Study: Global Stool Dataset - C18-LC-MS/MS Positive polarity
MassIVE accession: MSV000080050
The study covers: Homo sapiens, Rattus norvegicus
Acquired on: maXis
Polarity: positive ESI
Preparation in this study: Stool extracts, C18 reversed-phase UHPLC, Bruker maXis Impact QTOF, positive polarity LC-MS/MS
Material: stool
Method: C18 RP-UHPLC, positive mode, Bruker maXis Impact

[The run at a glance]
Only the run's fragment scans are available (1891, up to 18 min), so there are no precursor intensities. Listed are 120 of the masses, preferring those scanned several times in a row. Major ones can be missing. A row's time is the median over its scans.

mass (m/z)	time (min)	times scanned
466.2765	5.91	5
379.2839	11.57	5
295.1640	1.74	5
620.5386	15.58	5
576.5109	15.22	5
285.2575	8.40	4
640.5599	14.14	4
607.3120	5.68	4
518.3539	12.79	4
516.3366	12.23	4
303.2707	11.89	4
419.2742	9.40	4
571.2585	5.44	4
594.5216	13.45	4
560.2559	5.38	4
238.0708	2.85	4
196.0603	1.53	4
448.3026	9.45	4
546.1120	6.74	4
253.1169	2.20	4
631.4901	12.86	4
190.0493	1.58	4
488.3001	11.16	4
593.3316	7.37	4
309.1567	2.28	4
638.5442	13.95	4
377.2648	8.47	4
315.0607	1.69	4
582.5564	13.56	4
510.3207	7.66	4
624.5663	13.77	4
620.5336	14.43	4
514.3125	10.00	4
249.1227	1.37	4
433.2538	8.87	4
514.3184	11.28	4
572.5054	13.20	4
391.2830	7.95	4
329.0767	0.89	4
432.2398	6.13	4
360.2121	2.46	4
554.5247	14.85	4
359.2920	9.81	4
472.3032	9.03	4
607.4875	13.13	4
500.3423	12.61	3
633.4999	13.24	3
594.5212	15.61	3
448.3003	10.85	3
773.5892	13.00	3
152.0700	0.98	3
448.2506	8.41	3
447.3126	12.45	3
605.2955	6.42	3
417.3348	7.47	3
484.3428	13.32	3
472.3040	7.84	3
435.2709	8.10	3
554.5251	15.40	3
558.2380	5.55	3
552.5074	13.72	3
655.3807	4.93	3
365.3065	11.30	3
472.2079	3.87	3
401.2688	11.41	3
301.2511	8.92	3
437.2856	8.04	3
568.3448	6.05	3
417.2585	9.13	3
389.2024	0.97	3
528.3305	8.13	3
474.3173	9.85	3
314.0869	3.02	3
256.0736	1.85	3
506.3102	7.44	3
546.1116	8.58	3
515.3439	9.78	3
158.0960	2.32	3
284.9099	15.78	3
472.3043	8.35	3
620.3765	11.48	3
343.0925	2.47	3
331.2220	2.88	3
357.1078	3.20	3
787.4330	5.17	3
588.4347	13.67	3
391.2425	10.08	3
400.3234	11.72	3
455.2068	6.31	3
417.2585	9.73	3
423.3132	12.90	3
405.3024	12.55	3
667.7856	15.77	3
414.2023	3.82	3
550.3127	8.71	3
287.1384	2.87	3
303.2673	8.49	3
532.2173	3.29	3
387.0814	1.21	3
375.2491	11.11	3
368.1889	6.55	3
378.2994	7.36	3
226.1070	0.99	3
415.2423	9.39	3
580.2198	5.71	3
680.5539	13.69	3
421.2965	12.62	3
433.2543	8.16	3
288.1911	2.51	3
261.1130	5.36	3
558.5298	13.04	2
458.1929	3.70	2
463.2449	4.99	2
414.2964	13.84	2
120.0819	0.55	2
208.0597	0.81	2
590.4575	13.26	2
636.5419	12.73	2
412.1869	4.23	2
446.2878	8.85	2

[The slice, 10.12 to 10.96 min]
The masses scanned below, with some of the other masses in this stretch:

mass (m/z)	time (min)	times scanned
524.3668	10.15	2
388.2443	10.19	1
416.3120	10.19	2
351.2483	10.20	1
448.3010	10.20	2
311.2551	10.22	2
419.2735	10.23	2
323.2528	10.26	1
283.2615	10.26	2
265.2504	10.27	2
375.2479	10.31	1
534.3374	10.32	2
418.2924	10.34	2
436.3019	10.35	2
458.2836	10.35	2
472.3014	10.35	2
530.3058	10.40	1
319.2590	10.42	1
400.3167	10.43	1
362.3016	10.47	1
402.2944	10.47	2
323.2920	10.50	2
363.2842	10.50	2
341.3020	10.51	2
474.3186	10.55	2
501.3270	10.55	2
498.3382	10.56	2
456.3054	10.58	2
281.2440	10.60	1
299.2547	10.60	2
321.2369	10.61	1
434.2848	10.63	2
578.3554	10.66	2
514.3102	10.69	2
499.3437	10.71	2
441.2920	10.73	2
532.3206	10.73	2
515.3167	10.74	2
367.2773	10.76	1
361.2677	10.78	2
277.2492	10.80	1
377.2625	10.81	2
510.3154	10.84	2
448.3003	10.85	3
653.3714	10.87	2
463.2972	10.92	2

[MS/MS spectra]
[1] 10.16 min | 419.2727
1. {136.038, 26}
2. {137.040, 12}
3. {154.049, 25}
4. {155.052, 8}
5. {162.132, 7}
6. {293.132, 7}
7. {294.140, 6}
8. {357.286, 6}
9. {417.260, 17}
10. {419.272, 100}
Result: No annotation.

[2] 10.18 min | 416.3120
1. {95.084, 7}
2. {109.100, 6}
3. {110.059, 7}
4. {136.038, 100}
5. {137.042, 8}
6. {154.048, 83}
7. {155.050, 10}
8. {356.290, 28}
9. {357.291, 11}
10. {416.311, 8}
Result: Losses from the precursor: C2H4O2 to 356.290. Low-mass fragments fit 109.100 C8H13+.

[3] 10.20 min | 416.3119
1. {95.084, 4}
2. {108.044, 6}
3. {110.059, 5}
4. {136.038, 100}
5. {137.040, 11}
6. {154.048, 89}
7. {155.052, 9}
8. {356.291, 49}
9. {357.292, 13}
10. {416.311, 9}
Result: Losses from the precursor: C2H4O2 to 356.291. Low-mass fragments fit 108.044 C6H6NO+.

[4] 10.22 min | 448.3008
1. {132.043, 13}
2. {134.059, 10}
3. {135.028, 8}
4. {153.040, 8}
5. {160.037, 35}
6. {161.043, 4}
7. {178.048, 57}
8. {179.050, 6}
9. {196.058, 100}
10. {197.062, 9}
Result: The ion is C26H42NO5+.
Peaks: 196.058 C9H10NO4+; 178.048 C9H8NO3+; 160.037 C9H6NO2+; 135.028 C4H7O5+; 134.059 C8H8NO+; 132.043 C8H6NO+

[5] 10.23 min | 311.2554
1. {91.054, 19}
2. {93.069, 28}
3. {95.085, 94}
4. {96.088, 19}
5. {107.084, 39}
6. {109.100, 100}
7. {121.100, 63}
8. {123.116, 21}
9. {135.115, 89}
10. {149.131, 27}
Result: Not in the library, but it fragments like Avocadene 2-acetate (C=CCCCCCCCCCCCC(O)CC(CO)OC(C)=O) offset by -18.0106 = -H2O. Ion formula C19H35O3+. The formula is firmer than the structure.
Peaks: 135.115 C10H15+; 123.116 C9H15+; 121.100 C9H13+; 109.100 C8H13+; 107.084 C8H11+; 95.085 C7H11+; 93.069 C7H9+; 91.054 C7H7+

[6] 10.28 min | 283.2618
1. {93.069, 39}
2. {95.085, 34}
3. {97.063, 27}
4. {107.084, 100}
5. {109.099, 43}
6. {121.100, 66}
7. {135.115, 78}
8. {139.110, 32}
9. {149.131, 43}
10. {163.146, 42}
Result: Likely formula C18H34O2 ([M+H]+, ion C18H35O2+). Likely class: Fatty Acyls.
Peaks: 149.131 C11H17+; 139.110 C9H15O+; 135.115 C10H15+; 121.100 C9H13+; 107.084 C8H11+; 97.063 C6H9O+; 95.085 C7H11+; 93.069 C7H9+

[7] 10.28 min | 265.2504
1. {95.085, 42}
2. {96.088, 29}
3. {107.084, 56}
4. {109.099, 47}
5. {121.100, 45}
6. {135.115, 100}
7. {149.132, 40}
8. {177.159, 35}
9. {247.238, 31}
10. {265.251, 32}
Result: Appears at about the same time as scan 6, and together they fit one molecule, C18H34O2, as [M+H]+ there and [M+H-H2O]+ here. That would make the ion C18H33O+.

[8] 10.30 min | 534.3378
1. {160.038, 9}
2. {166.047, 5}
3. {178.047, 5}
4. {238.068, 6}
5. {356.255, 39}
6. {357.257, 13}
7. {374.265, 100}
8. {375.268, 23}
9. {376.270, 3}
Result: Formula candidates: C30H48NO7+ 0.11.

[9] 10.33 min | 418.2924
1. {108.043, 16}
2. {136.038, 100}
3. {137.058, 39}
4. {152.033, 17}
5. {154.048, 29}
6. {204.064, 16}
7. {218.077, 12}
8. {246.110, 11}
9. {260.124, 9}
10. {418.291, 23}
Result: Likely the lipid FA 18:1 amide of 5-aminosalicylic acid (C25H39NO4, [M+H]+).
Peaks: 418.291 precursor; 246.110 C14H16NO3+; 204.064 C11H10NO3+; 154.048 C7H8NO3+; 152.033 C7H6NO3+; 136.038 C7H6NO2+; 108.043 C6H6NO+

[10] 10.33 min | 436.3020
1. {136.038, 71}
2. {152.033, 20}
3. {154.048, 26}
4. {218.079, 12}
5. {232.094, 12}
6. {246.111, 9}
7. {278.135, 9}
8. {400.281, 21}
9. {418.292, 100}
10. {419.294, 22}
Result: Likely formula C25H41NO5 ([M+H]+, ion C25H42NO5+). Likely class: Benzene and substituted derivatives.
Peaks: 418.292 C25H40NO4+ (loss of H2O); 400.281 C25H38NO3+ (loss of 2 H2O); 232.094 C13H14NO3+; 152.033 C7H6NO3+; 136.038 C7H6NO2+
Structure candidates for C25H41NO5 [M+H]+, most likely first: CCCCCCC(O)CCCCCCCCCCC(=O)Nc1ccc(O)c(C(=O)O)c1 (in silico) 0.21; not listed 0.79

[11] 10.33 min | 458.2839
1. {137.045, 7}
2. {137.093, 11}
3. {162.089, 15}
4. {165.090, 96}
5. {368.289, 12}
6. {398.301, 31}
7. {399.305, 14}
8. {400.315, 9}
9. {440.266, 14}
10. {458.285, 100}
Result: Elutes with scan 10, and together they fit one molecule, C25H41NO5, as [M+H]+ there and [M+Na]+ here. The ion is then C25H41NNaO5+.
Peaks: 458.285 precursor; 368.289 C23H39NNaO+ (loss of C2H2O4); 165.090 C10H13O2+; 162.089 C8H13NNaO+; 137.093 C7H14NaO+

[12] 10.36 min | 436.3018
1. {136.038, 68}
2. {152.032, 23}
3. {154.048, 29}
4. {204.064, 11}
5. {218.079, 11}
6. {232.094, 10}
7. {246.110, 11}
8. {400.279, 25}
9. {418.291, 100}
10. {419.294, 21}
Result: Best ion formula, uncertain: C25H42NO5+. Another ion of the same compound would help confirm this.
Peaks: 418.291 C25H40NO4+ (loss of H2O); 232.094 C13H14NO3+; 204.064 C11H10NO3+; 136.038 C7H6NO2+

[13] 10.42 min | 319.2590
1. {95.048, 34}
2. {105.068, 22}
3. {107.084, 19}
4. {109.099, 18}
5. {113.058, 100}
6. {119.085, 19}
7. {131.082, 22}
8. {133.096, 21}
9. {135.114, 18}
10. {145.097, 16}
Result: Best ion formula, uncertain: C19H36NaO2+.

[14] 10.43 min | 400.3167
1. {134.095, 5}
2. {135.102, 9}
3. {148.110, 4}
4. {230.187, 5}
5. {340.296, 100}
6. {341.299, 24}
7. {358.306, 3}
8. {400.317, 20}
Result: Losses from the precursor: C2H4O2 to 340.296. Low-mass fragments fit 134.095 C9H12N+. Formula candidates: C21H42N3O4+ 0.09.

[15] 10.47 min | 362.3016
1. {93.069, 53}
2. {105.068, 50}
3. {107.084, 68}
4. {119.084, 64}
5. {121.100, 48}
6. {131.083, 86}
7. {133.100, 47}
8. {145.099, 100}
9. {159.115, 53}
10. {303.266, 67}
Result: Low-mass fragments fit 133.100 C10H13+, 93.069 C7H9+.

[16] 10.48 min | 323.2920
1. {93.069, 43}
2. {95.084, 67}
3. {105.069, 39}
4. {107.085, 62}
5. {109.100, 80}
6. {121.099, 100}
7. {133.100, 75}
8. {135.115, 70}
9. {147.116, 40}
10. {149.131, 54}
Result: Best ion formula, uncertain: C21H39O2+.
Peaks: 149.131 C11H17+; 147.116 C11H15+; 135.115 C10H15+; 133.100 C10H13+; 109.100 C8H13+; 107.085 C8H11+; 105.069 C8H9+; 95.084 C7H11+; 93.069 C7H9+

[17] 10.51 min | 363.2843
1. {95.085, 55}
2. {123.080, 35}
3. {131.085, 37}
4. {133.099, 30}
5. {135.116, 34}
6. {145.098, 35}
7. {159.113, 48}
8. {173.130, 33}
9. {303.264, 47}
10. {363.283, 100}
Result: Losses from the precursor: C2H4O2 to 303.264. Low-mass fragments fit 135.116 C10H15+, 131.085 C10H11+, 95.085 C7H11+.

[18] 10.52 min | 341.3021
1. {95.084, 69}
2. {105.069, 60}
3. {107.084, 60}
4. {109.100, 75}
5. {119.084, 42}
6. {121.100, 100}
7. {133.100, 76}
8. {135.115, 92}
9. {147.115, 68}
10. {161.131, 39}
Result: Likely formula C21H40O3 ([M+H]+, ion C21H41O3+).
Peaks: 133.100 C10H13+; 121.100 C9H13+; 119.084 C9H11+; 109.100 C8H13+; 107.084 C8H11+; 105.069 C8H9+; 95.084 C7H11+

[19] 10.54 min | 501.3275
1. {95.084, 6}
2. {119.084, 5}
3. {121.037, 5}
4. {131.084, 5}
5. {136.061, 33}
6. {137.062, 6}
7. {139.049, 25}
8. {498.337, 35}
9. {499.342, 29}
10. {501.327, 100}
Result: Best ion formula, uncertain: C29H45N2O5+. This scan alone may not settle the call.

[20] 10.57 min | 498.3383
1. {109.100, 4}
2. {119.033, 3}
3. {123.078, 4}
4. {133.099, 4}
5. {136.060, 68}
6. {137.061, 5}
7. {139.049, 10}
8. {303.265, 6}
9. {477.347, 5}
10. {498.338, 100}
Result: Low-mass fragments fit 139.049 C6H7N2O2+, 109.100 C8H13+. Formula candidates: C25H49NNaO7+ 0.09.

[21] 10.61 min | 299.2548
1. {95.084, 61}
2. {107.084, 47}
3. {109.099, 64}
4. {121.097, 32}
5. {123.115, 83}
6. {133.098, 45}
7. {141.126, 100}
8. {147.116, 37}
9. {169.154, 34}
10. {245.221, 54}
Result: No confident match or formula.

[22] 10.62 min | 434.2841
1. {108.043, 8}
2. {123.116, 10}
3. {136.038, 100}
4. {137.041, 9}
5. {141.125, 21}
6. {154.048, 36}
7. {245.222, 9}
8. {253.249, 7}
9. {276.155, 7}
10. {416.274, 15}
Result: Losses from the precursor: H2O to 416.274. Low-mass fragments fit 123.116 C9H15+.

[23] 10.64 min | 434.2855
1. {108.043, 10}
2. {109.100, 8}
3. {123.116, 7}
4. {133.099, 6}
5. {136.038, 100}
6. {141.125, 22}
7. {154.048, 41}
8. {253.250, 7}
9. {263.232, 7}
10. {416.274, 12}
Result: Best ion formula, uncertain: C25H40NO5+. This scan alone may not settle the call.

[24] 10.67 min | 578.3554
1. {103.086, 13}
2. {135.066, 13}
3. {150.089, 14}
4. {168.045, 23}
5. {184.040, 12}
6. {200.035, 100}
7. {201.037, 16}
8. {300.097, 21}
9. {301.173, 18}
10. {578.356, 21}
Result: Low-mass fragments fit 103.086 C4H11N2O+.

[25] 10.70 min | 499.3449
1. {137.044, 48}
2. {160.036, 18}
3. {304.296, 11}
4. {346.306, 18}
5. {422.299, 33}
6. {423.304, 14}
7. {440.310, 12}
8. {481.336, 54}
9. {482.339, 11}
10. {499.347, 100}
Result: Losses from the precursor: H2O to 481.336.

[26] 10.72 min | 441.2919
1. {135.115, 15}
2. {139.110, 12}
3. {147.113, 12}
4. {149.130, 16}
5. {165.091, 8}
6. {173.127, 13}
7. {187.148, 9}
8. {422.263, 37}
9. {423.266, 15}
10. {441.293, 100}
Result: Not annotated.

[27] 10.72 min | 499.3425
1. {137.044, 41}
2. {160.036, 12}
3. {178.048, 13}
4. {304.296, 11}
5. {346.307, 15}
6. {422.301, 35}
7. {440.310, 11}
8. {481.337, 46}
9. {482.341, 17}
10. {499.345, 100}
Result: Unknown.

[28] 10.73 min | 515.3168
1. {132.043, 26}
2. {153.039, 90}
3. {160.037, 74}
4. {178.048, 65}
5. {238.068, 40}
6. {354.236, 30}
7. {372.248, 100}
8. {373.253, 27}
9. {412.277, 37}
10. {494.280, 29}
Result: Unassigned.

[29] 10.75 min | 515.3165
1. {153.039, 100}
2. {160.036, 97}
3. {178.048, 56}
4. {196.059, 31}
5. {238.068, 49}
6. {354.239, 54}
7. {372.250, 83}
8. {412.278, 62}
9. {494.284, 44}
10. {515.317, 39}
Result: No confident match or formula.

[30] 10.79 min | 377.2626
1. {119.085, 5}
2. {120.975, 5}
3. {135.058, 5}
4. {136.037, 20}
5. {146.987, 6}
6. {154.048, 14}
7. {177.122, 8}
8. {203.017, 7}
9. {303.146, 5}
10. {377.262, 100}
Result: Best ion formula, uncertain: C21H38NaO4+. Another ion of the same compound would help confirm this.

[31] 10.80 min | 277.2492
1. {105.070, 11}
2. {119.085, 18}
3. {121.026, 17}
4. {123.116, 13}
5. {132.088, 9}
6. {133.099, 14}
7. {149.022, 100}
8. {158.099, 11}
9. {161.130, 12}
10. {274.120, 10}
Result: No annotation.

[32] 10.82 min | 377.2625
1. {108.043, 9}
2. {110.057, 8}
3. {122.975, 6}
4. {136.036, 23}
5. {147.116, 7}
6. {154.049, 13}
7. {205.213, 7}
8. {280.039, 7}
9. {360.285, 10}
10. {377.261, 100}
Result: Low-mass fragments fit 147.116 C11H15+.

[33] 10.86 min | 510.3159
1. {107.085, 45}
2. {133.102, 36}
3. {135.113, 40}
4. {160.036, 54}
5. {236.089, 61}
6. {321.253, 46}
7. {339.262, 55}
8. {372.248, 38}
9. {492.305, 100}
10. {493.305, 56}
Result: Losses from the precursor: H2O to 492.305. Low-mass fragments fit 107.085 C8H11+.

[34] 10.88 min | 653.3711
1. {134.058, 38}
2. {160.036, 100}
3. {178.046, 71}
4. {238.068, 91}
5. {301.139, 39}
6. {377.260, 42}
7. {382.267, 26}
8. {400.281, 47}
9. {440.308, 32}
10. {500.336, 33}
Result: Unknown.

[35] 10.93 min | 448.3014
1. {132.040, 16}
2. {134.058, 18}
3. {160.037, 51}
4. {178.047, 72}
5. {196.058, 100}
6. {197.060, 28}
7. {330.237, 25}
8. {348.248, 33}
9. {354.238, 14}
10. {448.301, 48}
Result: No annotation.

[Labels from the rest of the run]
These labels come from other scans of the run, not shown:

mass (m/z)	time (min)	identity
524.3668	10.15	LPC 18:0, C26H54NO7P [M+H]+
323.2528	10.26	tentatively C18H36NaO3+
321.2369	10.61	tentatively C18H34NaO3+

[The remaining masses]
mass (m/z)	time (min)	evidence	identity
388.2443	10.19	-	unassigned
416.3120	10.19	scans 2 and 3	unassigned
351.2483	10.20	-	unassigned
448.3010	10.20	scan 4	C26H42NO5+
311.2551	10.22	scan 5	C19H35O3+
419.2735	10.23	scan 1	unassigned
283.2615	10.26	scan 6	probably C18H34O2 [M+H]+
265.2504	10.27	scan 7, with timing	probably [M+H-H2O]+ of the molecule that gives 283.2615 (C18H34O2)
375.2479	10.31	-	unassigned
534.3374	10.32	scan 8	unassigned
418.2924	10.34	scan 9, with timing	likely FA 18:1 amide of 5-aminosalicylic acid, C25H39NO4 [M+H]+, though it may just be [M+H-H2O]+ of the molecule that gives 436.3019 (C25H41NO5)
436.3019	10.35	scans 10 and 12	probably C25H41NO5 [M+H]+
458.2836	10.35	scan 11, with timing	probably [M+Na]+ of the molecule that gives 436.3019 (C25H41NO5)
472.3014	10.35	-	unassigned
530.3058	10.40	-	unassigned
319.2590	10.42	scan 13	tentatively C19H36NaO2+
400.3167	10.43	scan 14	unassigned
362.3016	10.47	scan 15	unassigned
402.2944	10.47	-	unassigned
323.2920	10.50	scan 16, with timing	probably [M+H-H2O]+ of the molecule that gives 341.3020 (C21H40O3)
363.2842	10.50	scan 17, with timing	probably [M+Na]+ of the molecule that gives 341.3020 (C21H40O3)
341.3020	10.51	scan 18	probably C21H40O3 [M+H]+
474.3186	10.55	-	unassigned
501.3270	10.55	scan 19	tentatively C29H45N2O5+
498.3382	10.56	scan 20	unassigned
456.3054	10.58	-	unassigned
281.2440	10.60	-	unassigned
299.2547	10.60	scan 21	unassigned
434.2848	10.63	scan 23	tentatively C25H40NO5+
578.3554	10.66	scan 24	unassigned
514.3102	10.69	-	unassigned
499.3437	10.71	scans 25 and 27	unassigned
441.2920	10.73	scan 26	unassigned
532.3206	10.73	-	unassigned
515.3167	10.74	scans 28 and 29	unassigned
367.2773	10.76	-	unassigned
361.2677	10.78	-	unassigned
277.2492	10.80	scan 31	unassigned
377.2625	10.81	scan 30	tentatively C21H38NaO4+
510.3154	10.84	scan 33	unassigned
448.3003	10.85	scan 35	unassigned
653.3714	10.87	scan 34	unassigned
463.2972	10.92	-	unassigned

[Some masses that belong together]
- At 10.26 min, 2 masses probably come from one molecule, C18H34O2: 283.2615 [M+H]+ and 265.2504 [M+H-H2O]+.
- At 10.35 min, 2 masses probably come from one molecule, C25H41NO5: 436.3019 [M+H]+ and 458.2836 [M+Na]+.
- At 10.51 min, 3 masses probably come from one molecule, C21H40O3: 341.3020 [M+H]+, 363.2842 [M+Na]+ and 323.2920 [M+H-H2O]+.